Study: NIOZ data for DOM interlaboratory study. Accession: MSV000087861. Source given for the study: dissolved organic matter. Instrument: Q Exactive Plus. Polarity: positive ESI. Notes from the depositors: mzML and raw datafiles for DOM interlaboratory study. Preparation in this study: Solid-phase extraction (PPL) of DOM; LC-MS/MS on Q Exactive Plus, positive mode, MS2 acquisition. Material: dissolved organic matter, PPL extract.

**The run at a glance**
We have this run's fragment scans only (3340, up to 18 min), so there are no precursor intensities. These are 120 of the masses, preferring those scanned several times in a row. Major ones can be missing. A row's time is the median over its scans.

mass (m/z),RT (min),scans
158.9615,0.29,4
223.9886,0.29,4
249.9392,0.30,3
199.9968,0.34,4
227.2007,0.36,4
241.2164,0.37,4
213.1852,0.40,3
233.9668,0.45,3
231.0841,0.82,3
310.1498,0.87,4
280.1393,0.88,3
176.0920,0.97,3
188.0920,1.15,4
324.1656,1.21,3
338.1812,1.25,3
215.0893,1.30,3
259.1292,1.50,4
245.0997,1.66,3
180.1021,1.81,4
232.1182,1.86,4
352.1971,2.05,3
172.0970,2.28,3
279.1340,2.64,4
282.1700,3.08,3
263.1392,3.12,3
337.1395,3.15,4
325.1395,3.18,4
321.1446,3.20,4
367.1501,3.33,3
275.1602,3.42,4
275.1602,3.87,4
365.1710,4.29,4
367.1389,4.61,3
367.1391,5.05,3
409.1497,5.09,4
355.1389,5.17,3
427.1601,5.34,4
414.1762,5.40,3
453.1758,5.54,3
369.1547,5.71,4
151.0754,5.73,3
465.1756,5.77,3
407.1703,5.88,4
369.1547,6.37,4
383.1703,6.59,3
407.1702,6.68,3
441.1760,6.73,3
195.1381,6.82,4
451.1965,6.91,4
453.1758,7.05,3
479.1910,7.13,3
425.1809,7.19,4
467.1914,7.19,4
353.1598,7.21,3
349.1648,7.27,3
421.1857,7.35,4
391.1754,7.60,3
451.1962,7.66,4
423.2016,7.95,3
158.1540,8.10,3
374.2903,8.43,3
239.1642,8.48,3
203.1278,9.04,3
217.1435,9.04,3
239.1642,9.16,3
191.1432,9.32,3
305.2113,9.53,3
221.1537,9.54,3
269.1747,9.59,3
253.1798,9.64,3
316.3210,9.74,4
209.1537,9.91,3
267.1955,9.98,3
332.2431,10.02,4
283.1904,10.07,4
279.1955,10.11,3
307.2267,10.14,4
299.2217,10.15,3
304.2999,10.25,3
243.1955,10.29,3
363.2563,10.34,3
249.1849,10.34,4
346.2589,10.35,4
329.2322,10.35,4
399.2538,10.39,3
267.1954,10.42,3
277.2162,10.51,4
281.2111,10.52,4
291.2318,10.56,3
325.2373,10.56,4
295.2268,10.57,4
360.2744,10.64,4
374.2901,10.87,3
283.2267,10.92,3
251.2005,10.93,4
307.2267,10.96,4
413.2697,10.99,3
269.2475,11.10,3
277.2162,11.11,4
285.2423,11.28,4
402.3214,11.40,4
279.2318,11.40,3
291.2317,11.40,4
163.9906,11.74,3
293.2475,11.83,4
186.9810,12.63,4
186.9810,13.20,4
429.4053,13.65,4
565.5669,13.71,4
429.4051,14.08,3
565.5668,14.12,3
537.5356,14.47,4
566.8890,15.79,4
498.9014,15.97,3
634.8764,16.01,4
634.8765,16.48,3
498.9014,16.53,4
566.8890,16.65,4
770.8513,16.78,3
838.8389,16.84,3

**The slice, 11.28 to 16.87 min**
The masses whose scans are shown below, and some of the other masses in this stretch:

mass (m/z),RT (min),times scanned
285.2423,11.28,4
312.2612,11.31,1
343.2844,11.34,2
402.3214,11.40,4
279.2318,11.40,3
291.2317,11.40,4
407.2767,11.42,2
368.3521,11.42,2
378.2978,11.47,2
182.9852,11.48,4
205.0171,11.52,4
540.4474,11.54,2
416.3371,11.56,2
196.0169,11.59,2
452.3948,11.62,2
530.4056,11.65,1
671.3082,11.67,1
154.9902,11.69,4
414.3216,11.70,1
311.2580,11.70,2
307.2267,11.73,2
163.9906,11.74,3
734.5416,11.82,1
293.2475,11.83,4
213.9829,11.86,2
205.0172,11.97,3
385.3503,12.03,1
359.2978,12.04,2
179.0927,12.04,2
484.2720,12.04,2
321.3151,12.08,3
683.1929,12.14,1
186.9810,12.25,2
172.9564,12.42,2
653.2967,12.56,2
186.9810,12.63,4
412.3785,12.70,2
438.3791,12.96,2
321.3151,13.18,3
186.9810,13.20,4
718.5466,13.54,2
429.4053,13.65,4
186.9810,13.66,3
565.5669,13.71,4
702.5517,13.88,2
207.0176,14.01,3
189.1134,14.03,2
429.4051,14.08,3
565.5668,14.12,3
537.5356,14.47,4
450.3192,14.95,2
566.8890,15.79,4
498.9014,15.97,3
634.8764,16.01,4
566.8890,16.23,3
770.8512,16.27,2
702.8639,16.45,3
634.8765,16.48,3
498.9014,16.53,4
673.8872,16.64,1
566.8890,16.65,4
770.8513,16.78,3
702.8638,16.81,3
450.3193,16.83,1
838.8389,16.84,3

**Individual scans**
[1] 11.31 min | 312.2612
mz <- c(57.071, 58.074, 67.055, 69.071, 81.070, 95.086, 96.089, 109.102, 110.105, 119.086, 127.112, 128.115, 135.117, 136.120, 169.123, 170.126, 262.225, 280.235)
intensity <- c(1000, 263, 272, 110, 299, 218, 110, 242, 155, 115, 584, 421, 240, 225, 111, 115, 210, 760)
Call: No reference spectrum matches. No confident formula. Mass differences fit CH4O to 280.235. Fragments with one fitting formula: 109.102 C8H13+, 95.086 C7H11+, 81.070 C6H9+, 69.071 C5H9+, 67.055 C5H7+.

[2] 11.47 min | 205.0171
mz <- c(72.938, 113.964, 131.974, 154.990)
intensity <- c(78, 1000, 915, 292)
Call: Likely inorganic or metal-containing ion. Estimated probability 0.80.

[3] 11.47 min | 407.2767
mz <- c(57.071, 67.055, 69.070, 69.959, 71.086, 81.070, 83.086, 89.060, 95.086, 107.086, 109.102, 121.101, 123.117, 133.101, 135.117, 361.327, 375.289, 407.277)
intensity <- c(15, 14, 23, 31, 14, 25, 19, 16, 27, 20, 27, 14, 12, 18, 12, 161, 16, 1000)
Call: Tentative composition C22H40NaO5+. This ion alone may not settle the call.

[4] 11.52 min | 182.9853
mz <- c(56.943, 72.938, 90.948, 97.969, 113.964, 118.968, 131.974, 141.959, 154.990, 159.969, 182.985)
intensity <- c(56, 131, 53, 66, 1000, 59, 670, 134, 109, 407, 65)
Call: Likely inorganic or metal-containing ion. Estimated probability 0.80.

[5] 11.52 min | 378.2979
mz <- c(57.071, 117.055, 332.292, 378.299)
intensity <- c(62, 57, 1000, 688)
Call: Ion C21H41NNaO3+, likely [M+Na]+ of C21H41NO3; structure open. Estimated probability 0.84.
Peak assignments: 378.299 = precursor | 332.292 = C20H39NNaO+ (loss of CH2O2) | 117.055 = C5H9O3+ | 57.071 = C4H9+

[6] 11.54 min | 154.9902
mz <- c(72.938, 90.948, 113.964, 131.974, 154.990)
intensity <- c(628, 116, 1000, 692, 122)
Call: Likely inorganic or metal-containing ion. Estimated probability 0.80.

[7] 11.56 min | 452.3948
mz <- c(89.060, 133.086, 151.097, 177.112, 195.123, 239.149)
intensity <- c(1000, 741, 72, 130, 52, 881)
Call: [M+NH4]+ of C24H50O6; probably CCCCCCCCCCCCCCOCCOCCOCCOCCOCCO or a near isomer. Estimated probability 0.75.
Peak assignments: 239.149 = C10H23O6+ | 195.123 = C8H19O5+ | 151.097 = C6H15O4+

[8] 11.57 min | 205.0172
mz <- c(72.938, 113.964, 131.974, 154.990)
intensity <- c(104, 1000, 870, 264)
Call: Likely inorganic or metal-containing ion. Estimated probability 0.80.

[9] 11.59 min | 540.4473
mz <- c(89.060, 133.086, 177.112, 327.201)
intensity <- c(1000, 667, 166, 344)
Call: [M+NH4]+ of C28H58O8; a weak lead is CCCCCCCCCCCCCCOCCOCCOCCOCCOCCOCCOCCO or something close to it. Estimated probability 0.61.
Peak assignments: 327.201 = C14H31O8+

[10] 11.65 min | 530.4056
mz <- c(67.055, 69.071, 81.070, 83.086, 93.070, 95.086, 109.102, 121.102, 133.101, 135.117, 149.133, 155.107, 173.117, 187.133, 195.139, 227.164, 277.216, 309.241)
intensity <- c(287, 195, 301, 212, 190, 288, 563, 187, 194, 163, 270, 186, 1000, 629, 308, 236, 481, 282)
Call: Ion C29H56NO7+, likely [M+NH4]+ of C29H52O7; structure open. Estimated probability 0.85.
Peak assignments: 277.216 = C18H29O2+ | 195.139 = C12H19O2+ | 187.133 = C10H19O3+ | 173.117 = C9H17O3+ | 155.107 = C9H15O2+ | 149.133 = C11H17+ | 135.117 = C10H15+ | 133.101 = C10H13+ | 121.102 = C9H13+ | 109.102 = C8H13+ | 95.086 = C7H11+ | 93.070 = C7H9+ | 83.086 = C6H11+ | 81.070 = C6H9+ | 69.071 = C5H9+ | 67.055 = C5H7+

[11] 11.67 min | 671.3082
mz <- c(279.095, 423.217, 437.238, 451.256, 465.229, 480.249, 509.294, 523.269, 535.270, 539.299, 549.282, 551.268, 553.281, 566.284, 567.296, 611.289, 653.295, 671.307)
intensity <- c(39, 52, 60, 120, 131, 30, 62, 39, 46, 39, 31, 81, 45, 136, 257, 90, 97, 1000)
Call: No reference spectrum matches. No confident formula. Mass differences fit C2H4O2 to 611.289.

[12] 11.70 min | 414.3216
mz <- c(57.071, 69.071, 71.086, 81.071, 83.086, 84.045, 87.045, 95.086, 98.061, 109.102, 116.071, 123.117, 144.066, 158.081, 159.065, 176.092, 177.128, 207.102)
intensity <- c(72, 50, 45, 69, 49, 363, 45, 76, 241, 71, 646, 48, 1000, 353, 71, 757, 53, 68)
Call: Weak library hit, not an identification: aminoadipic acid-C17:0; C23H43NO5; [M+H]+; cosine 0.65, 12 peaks. Ranked ion formulas (unconfirmed): C23H44NO5+ 0.89. The first would be C23H43NO5 as [M+H]+. Under C23H44NO5+: assigned product ions: 207.102 C12H15O3+, 177.128 C12H17O+, 176.092 C7H14NO4+, 159.065 C7H11O4+, 158.081 C7H12NO3+, 144.066 C6H10NO3+, 123.117 C9H15+, 116.071 C5H10NO2+, 109.102 C8H13+, 98.061 C5H8NO+, 95.086 C7H11+, 87.045 C4H7O2+, 84.045 C4H6NO+, 83.086 C6H11+, 81.071 C6H9+, 71.086 C5H11+, 69.071 C5H9+, 57.071 C4H9+.

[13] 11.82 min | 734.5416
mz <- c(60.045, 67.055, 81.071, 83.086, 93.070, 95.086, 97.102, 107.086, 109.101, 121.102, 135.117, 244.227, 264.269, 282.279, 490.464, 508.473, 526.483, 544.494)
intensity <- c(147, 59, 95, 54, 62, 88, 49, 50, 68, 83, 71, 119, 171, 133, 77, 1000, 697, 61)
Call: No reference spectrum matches. Ranked ion formulas (unconfirmed): C39H76NO11+ 0.88. The first would be C39H75NO11 as [M+H]+. Under C39H76NO11+: assigned product ions: 544.494 C32H66NO5+, 526.483 C32H64NO4+, 508.473 C32H62NO3+, 490.464 C32H60NO2+, 282.279 C18H36NO+, 264.269 C18H34N+, 244.227 C14H30NO2+, 135.117 C10H15+, 121.102 C9H13+, 109.101 C8H13+, 107.086 C8H11+, 97.102 C7H13+, 95.086 C7H11+, 93.070 C7H9+, 83.086 C6H11+, 81.071 C6H9+, 67.055 C5H7+, 60.045 C2H6NO+.

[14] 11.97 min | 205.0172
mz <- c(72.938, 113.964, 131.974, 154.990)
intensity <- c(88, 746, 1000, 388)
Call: Likely inorganic or metal-containing ion. Estimated probability 0.80.

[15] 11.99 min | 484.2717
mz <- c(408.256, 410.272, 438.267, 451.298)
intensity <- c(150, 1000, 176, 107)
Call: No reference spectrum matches. No confident formula. Mass differences fit CH2O2 to 438.267, C2H2O3 to 410.272.

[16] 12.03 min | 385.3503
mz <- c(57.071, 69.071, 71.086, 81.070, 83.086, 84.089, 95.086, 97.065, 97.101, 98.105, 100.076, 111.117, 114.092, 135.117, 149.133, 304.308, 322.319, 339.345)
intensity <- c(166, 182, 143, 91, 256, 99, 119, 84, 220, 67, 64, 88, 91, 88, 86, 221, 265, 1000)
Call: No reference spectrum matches. No confident formula. Mass differences fit CH2O2 to 339.345. Fragments with one fitting formula: 149.133 C11H17+, 135.117 C10H15+, 114.092 C6H12NO+, 111.117 C8H15+, 100.076 C5H10NO+, 97.101 C7H13+, 97.065 C6H9O+, 95.086 C7H11+, 83.086 C6H11+, 81.070 C6H9+, 71.086 C5H11+, 69.071 C5H9+.

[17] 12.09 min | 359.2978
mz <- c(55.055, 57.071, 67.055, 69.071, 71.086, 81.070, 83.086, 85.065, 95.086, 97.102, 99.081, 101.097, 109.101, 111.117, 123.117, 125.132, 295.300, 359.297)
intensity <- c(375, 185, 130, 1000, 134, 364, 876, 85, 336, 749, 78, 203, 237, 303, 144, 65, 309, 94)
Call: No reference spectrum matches. Ranked ion formulas (unconfirmed): C21H43O2S+ 0.09. Fragments with one fitting formula: 125.132 C9H17+, 123.117 C9H15+, 111.117 C8H15+, 109.101 C8H13+, 101.097 C6H13O+, 99.081 C6H11O+, 97.102 C7H13+, 95.086 C7H11+, 85.065 C5H9O+, 83.086 C6H11+, 81.070 C6H9+, 71.086 C5H11+, 69.071 C5H9+, 67.055 C5H7+.

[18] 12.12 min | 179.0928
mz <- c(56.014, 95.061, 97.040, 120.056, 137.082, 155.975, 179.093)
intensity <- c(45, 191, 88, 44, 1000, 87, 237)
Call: Ion C8H11N4O+, likely [M+H]+ of C8H10N4O; structure open. Estimated probability 0.88.
Peak assignments: 179.093 = precursor | 137.082 = C6H9N4+ (loss of C2H2O) | 120.056 = C6H6N3+ (loss of C2H5NO) | 97.040 = C4H5N2O+ (loss of C4H6N2) | 95.061 = C5H7N2+ (loss of C3H4N2O) | 56.014 = C2H2NO+ (loss of C6H9N3)

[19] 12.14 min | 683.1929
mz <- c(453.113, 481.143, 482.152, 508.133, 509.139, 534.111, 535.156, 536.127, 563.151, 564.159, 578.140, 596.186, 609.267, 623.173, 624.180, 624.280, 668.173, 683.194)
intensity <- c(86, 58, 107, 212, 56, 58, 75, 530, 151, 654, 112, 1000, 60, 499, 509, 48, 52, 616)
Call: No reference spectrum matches. Ranked ion formulas (unconfirmed): C29H35N2O17+ 0.78. Under C29H35N2O17+: peaks explained: 623.173 C27H31N2O15+, 564.159 C22H30NO16+, 563.151 C25H27N2O13+, 536.127 C20H26NO16+, 534.111 C20H24NO16+, 482.152 C18H28NO14+. Mass differences fit C2H4O2 to 623.173.

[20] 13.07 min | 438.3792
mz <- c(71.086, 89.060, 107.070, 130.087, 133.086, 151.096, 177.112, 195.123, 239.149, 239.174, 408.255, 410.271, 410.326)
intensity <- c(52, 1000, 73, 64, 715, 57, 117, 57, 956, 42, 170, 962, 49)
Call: Ion C23H52NO6+, likely [M+NH4]+ of C23H48O6; structure open. Estimated probability 0.90.
Peak assignments: 239.149 = C10H23O6+ (loss of C13H29N) | 195.123 = C8H19O5+ | 151.096 = C6H15O4+ | 107.070 = C4H11O3+ | 71.086 = C5H11+
Possible structures for C23H48O6 [M+NH4]+ (probability): 2-[2-[2-[2-(2-tridecoxyethoxy)ethoxy]ethoxy]ethoxy]ethanol, CCCCCCCCCCCCCOCCOCCOCCOCCOCCO (0.20) | CCCCCCCCCCCC(C)OCCOCCOCCOCCOCCO (in silico) (0.11) | other (0.69)

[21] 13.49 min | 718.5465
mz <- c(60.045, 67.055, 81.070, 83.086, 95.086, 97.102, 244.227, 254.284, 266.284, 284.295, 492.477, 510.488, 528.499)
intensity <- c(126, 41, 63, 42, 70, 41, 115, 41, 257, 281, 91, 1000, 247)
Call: Ion C39H76NO10+, likely [M+H]+ of C39H75NO10; structure open. Estimated probability 0.93. Likely class: Sphingolipids.
Peak assignments: 528.499 = C32H66NO4+ (loss of C7H10O6) | 510.488 = C32H64NO3+ | 492.477 = C32H62NO2+ | 284.295 = C18H38NO+ | 266.284 = C18H36N+ | 254.284 = C17H36N+ | 244.227 = C14H30NO2+ | 97.102 = C7H13+ | 95.086 = C7H11+ | 83.086 = C6H11+ | 81.070 = C6H9+ | 67.055 = C5H7+ | 60.045 = C2H6NO+
Possible structures for C39H75NO10 [M+H]+ (probability): CCCCCCCCCCCCCCCC(O)C(COC1OC(C(=O)OC)C(O)C(O)C1O)NC(=O)C(O)CCCCCCCCCCCC (0.16) | other (0.84)

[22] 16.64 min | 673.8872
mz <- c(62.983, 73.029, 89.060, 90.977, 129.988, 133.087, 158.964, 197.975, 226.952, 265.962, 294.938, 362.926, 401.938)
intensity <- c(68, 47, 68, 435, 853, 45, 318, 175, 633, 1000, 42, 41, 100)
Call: Likely inorganic or metal-containing ion. Estimated probability 0.80.

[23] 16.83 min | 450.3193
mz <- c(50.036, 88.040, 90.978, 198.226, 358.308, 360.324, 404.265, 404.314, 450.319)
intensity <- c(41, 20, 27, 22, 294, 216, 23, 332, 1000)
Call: Tentative composition C24H45NNaO5+. Estimated probability 0.51.
Peak assignments: 450.319 = precursor | 404.314 = C23H43NNaO3+ (loss of CH2O2) | 358.308 = C22H41NNaO+ (loss of C2H4O4) | 88.040 = C3H6NO2+

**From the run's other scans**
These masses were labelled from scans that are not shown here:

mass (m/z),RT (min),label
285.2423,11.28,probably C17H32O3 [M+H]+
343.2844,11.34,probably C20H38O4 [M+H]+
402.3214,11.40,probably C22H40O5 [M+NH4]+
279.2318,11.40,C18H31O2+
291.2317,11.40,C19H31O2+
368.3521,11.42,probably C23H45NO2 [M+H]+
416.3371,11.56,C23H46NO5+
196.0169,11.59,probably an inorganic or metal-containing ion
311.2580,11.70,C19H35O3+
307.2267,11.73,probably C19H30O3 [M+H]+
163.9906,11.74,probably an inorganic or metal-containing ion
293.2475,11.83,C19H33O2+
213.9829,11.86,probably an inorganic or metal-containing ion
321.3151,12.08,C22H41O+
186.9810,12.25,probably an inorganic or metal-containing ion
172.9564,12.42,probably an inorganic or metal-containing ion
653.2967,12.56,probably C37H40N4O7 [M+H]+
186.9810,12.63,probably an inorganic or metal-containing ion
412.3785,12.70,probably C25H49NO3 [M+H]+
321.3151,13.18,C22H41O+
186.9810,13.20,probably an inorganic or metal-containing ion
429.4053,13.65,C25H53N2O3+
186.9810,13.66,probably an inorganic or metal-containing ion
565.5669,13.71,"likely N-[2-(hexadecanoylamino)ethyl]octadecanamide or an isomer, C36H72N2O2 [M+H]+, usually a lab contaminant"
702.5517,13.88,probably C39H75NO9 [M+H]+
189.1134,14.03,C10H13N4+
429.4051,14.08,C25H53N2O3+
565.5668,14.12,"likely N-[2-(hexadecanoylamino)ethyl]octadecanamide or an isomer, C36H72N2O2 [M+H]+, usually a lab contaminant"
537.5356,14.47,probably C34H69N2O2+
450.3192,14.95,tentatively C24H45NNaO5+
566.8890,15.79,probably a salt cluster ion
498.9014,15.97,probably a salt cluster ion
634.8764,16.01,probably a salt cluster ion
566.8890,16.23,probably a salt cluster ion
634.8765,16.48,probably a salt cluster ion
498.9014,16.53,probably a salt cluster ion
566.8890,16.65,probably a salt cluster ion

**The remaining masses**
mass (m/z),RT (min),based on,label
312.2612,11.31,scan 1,unlabelled
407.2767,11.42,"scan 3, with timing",probably [M+Na]+ of the molecule that gives 402.3214 (C22H40O5)
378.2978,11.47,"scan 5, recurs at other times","probably C21H41NO3 [M+Na]+ (perhaps background, or a peak's tail)"
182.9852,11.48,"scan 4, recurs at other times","probably an inorganic or metal-containing ion (perhaps background, or a peak's tail)"
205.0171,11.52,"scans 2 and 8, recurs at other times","probably an inorganic or metal-containing ion (perhaps background, or a peak's tail)"
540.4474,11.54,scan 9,"tentatively CCCCCCCCCCCCCCOCCOCCOCCOCCOCCOCCOCCO or an isomer, C28H58O8 [M+NH4]+, usually a lab contaminant"
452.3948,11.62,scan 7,"likely CCCCCCCCCCCCCCOCCOCCOCCOCCOCCO or an isomer, C24H50O6 [M+NH4]+, usually a lab contaminant"
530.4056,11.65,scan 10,probably C29H52O7 [M+NH4]+
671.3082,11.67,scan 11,unlabelled
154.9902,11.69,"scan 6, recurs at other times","probably an inorganic or metal-containing ion (perhaps background, or a peak's tail)"
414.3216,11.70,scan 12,unlabelled
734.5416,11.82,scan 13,unlabelled
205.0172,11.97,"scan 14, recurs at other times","probably an inorganic or metal-containing ion (perhaps background, or a peak's tail)"
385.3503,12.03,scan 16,unlabelled
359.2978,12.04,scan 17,unlabelled
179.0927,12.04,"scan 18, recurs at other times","probably C8H10N4O [M+H]+ (perhaps background, or a peak's tail)"
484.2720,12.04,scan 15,unlabelled
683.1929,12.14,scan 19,unlabelled
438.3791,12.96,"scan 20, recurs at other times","probably C23H48O6 [M+NH4]+ (perhaps background, or a peak's tail)"
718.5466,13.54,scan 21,probably C39H75NO10 [M+H]+
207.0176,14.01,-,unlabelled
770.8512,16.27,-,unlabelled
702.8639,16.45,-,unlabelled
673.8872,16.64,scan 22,probably an inorganic or metal-containing ion
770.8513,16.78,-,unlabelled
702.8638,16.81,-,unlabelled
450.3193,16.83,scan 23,tentatively C24H45NNaO5+
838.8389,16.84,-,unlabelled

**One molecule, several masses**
- At 11.40 min, 2 masses probably come from one molecule, C22H40O5: 402.3214 [M+NH4]+ and 407.2767 [M+Na]+.